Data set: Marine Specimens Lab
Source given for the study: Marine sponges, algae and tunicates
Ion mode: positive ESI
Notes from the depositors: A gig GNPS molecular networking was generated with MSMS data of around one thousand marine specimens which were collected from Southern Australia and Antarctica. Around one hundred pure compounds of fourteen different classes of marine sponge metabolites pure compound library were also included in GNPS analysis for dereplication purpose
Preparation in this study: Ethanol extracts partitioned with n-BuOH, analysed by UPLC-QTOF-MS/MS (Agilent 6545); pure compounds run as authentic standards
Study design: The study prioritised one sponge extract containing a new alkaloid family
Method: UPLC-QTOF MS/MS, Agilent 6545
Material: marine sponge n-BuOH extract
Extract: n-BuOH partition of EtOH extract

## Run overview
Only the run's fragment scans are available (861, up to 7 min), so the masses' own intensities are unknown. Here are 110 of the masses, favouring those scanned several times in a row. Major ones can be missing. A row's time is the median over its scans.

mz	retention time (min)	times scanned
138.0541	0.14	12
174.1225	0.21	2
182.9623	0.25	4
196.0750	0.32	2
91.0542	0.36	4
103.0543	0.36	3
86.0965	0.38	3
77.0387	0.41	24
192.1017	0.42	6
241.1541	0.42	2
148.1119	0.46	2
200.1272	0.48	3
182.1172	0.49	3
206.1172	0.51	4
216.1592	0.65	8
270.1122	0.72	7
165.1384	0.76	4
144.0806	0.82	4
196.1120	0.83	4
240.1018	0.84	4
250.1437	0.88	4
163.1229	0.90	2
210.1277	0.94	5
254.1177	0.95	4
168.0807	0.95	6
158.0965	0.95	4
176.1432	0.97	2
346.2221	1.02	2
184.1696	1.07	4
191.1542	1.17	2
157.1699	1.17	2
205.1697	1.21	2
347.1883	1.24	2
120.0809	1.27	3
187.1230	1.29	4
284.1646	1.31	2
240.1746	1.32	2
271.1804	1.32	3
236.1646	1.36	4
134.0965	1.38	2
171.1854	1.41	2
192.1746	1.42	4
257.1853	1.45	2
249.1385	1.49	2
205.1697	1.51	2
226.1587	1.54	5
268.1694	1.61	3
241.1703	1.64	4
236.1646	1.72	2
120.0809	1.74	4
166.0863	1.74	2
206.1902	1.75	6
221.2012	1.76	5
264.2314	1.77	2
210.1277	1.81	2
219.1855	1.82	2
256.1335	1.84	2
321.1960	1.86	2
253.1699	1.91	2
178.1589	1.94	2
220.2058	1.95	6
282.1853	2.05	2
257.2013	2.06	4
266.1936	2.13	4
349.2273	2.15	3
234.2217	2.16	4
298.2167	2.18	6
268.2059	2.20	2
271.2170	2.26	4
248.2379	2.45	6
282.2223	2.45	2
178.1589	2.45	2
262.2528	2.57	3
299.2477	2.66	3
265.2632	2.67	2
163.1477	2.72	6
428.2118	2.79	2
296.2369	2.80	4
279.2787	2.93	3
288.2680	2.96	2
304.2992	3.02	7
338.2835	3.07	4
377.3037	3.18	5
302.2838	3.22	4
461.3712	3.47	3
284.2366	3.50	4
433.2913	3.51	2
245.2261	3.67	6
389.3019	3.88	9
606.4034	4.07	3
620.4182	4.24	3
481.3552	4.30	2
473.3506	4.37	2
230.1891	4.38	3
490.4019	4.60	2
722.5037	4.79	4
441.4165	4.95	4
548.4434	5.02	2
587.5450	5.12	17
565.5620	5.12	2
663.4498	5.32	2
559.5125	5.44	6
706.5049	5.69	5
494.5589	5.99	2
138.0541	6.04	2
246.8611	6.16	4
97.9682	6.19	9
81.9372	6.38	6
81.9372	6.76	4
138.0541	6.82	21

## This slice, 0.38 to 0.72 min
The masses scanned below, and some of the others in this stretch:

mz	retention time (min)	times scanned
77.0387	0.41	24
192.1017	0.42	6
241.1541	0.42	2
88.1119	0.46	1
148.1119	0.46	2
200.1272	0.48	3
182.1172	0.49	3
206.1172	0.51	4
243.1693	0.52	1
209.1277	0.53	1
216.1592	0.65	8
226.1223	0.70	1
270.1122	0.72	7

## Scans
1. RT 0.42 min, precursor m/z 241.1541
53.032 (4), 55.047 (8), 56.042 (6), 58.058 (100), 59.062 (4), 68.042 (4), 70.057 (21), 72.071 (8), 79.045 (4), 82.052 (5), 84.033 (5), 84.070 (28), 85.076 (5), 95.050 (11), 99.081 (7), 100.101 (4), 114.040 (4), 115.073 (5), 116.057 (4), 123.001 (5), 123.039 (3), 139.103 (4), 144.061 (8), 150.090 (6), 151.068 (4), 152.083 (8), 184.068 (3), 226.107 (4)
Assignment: Tentative composition C12H21N2O3+. Another ion of the same compound would help confirm this. Some main peaks are unassigned, so the spectrum may be mixed.

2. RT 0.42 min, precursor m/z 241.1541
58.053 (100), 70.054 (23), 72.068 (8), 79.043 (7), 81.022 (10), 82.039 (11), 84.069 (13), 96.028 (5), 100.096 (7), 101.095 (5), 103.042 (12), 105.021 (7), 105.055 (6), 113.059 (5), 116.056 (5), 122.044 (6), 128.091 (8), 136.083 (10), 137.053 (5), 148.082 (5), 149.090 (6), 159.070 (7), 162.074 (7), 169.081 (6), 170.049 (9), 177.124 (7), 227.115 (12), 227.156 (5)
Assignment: Tentative composition C12H21N2O3+. Another ion of the same compound would help confirm this.

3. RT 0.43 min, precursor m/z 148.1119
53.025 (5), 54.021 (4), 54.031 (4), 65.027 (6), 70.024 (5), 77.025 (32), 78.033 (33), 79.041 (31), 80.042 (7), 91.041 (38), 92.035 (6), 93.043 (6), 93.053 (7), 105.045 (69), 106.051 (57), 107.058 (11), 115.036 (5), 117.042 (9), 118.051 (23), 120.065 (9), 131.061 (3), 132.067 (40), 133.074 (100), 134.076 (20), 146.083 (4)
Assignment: Tentative composition C10H14N+. This scan alone may not settle the call. Some main peaks are unassigned, so the spectrum may be mixed.

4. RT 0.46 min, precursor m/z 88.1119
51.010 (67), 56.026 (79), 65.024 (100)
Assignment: Ion formula C5H14N+; adduct and structure open. Some main peaks are unassigned, so the spectrum may be mixed.

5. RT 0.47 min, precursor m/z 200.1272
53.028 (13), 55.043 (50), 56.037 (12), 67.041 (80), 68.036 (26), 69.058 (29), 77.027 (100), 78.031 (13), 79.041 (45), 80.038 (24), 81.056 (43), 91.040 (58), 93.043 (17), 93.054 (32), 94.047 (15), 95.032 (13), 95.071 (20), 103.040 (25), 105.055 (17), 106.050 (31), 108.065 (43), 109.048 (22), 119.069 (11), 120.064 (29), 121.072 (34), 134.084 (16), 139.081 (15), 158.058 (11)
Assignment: Tentative composition C10H18NO3+.

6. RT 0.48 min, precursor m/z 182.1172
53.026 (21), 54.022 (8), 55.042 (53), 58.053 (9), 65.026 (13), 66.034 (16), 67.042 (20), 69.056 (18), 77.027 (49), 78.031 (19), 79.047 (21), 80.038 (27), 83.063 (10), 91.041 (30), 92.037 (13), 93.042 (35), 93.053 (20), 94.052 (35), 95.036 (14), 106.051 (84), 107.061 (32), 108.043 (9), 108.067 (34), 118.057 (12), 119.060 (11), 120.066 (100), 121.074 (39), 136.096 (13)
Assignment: Tentative composition C10H16NO2+. Another ion of the same compound would help confirm this. Some main peaks are unassigned, so the spectrum may be mixed.

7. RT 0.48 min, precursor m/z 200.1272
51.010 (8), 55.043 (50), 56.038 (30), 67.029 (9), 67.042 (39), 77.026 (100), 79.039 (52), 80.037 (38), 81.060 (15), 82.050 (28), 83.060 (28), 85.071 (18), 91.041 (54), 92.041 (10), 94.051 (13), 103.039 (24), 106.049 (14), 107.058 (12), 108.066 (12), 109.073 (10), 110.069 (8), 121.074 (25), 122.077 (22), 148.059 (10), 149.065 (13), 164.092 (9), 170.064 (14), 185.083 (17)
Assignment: Tentative composition C10H18NO3+.

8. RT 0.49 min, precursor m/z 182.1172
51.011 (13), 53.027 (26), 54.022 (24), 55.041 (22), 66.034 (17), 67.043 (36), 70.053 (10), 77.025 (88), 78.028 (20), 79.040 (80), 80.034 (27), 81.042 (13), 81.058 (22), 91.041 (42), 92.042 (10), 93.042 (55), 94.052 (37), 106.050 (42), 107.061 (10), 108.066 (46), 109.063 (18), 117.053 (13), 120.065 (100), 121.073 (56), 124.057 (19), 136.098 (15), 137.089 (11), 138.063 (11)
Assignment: Tentative composition C10H16NO2+. Another ion of the same compound would help confirm this. Some main peaks are unassigned, so the spectrum may be mixed.

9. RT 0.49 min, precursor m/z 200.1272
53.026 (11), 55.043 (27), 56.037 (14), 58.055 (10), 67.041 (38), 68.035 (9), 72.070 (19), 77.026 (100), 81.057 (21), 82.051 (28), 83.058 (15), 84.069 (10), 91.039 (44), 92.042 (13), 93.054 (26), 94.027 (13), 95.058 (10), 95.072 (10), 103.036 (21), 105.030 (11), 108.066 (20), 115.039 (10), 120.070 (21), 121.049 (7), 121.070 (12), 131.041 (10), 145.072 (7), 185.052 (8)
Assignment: Tentative composition C10H18NO3+.

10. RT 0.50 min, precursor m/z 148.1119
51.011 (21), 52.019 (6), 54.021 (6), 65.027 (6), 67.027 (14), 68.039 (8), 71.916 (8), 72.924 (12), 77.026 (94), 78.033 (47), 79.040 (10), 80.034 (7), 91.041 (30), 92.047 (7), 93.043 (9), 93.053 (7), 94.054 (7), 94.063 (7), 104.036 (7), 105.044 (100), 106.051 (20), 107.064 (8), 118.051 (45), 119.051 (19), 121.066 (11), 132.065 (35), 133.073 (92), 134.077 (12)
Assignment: Tentative composition C10H14N+. This scan alone may not settle the call. Some main peaks are unassigned, so the spectrum may be mixed.

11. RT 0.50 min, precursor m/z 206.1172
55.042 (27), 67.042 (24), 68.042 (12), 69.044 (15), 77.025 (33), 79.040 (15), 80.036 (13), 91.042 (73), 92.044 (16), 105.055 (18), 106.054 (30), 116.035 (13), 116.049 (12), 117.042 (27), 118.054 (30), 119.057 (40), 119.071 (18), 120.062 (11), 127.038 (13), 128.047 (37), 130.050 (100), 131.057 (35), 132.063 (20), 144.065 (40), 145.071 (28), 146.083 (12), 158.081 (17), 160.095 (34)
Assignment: Ion formula C12H16NO2+; adduct and structure open. This scan alone may not settle the call. Some main peaks are unassigned, so the spectrum may be mixed.

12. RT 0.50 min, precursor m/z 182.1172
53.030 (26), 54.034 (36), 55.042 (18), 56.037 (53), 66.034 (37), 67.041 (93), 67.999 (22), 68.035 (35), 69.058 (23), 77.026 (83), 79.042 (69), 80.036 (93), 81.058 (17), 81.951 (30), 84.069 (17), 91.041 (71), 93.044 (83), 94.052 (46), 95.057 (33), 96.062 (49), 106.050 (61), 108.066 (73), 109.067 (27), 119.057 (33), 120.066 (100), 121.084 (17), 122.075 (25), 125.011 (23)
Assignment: Tentative composition C10H16NO2+. Some main peaks are unassigned, so the spectrum may be mixed.

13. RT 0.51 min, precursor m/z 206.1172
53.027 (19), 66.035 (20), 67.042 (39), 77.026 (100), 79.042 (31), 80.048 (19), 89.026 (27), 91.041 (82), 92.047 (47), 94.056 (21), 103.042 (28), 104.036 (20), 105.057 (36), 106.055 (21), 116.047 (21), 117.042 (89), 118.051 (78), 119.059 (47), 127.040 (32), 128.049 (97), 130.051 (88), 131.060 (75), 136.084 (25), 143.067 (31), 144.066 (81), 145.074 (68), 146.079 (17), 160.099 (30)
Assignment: Ion formula C12H16NO2+; adduct and structure open. This scan alone may not settle the call. Some main peaks are unassigned, so the spectrum may be mixed.

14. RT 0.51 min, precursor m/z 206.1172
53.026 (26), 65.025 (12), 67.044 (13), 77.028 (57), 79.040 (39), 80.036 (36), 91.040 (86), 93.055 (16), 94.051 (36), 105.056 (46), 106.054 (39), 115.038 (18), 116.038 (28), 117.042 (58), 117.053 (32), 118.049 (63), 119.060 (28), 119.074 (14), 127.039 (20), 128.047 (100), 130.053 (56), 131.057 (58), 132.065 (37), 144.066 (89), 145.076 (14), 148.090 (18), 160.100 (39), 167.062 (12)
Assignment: Ion formula C12H16NO2+; adduct and structure open. This scan alone may not settle the call. Some main peaks are unassigned, so the spectrum may be mixed.

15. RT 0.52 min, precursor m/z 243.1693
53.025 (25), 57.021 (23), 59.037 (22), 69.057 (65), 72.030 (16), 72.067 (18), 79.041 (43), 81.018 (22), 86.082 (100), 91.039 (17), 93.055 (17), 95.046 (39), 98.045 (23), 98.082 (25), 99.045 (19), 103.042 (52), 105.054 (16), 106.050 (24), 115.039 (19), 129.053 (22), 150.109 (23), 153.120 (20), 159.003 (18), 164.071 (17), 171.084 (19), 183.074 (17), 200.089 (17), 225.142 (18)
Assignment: Ion C12H23N2O3+, likely [M+H]+ of C12H22N2O3; structure open. This scan alone may not settle the call.

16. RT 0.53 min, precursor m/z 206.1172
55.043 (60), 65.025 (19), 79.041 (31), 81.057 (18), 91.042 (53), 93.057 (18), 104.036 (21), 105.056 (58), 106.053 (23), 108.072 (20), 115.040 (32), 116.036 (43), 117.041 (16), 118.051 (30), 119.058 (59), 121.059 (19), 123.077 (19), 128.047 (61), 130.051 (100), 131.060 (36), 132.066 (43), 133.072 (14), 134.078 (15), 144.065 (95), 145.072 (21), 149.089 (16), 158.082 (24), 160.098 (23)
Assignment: Ion formula C12H16NO2+; adduct and structure open. This scan alone may not settle the call. Some main peaks are unassigned, so the spectrum may be mixed.

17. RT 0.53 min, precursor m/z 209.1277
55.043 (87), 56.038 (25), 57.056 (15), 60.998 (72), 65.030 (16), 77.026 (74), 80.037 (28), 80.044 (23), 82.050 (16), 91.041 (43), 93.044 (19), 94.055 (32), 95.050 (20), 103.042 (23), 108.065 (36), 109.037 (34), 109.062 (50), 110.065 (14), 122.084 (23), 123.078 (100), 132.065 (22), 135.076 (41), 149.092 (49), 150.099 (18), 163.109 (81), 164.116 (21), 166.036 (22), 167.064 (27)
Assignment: No confident match or formula.

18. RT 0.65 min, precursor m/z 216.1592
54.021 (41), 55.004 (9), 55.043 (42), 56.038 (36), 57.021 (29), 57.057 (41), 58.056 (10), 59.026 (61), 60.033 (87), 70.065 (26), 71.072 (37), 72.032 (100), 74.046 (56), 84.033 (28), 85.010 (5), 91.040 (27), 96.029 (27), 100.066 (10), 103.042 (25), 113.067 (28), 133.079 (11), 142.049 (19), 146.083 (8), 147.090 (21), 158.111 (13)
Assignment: Tentative composition C11H22NO3+. Some main peaks are unassigned, so the spectrum may be mixed.

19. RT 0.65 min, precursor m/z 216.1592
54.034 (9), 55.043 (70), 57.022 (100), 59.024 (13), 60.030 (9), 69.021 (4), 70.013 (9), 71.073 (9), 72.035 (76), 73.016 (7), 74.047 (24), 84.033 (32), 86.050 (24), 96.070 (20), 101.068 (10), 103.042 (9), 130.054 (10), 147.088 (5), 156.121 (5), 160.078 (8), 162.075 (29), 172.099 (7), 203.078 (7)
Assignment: Tentative composition C11H22NO3+. Some main peaks are unassigned, so the spectrum may be mixed.

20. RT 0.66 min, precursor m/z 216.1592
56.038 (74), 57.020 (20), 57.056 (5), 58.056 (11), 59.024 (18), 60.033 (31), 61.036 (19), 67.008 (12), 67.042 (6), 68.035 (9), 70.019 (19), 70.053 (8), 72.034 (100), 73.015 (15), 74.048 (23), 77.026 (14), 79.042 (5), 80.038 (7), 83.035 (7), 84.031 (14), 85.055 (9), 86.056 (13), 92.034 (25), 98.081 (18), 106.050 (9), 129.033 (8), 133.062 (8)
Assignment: Tentative composition C11H22NO3+. Some main peaks are unassigned, so the spectrum may be mixed.

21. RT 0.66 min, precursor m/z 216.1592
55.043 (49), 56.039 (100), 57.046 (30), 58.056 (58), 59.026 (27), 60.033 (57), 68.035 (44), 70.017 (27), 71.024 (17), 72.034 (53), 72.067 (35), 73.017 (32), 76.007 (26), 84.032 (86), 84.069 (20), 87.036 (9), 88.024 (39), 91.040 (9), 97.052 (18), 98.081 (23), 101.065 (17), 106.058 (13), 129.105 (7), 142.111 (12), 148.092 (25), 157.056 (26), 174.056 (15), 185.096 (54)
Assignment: Tentative composition C11H22NO3+. Some main peaks are unassigned, so the spectrum may be mixed.

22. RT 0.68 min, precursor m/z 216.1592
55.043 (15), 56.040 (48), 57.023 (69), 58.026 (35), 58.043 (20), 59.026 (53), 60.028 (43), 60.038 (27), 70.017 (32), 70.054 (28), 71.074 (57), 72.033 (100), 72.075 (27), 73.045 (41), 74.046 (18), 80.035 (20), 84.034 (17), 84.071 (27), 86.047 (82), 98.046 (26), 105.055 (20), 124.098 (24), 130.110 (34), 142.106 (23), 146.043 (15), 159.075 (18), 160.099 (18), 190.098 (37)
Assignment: Tentative composition C11H22NO3+. Some main peaks are unassigned, so the spectrum may be mixed.

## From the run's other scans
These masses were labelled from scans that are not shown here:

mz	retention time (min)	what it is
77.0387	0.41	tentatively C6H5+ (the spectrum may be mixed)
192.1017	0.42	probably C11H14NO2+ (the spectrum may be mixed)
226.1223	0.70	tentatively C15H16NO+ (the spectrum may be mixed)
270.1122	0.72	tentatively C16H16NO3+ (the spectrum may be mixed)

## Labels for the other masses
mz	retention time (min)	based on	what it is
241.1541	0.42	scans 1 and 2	tentatively C12H21N2O3+ (the spectrum may be mixed)
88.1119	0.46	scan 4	probably C5H14N+ (the spectrum may be mixed)
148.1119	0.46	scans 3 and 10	tentatively C10H14N+ (the spectrum may be mixed)
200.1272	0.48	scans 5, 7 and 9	tentatively C10H18NO3+
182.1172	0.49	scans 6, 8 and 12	tentatively C10H16NO2+ (the spectrum may be mixed)
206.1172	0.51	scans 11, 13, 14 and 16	probably C12H16NO2+ (the spectrum may be mixed)
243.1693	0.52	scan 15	probably C12H22N2O3 [M+H]+
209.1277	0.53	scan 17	not assigned
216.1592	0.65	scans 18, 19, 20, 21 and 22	tentatively C11H22NO3+ (the spectrum may be mixed)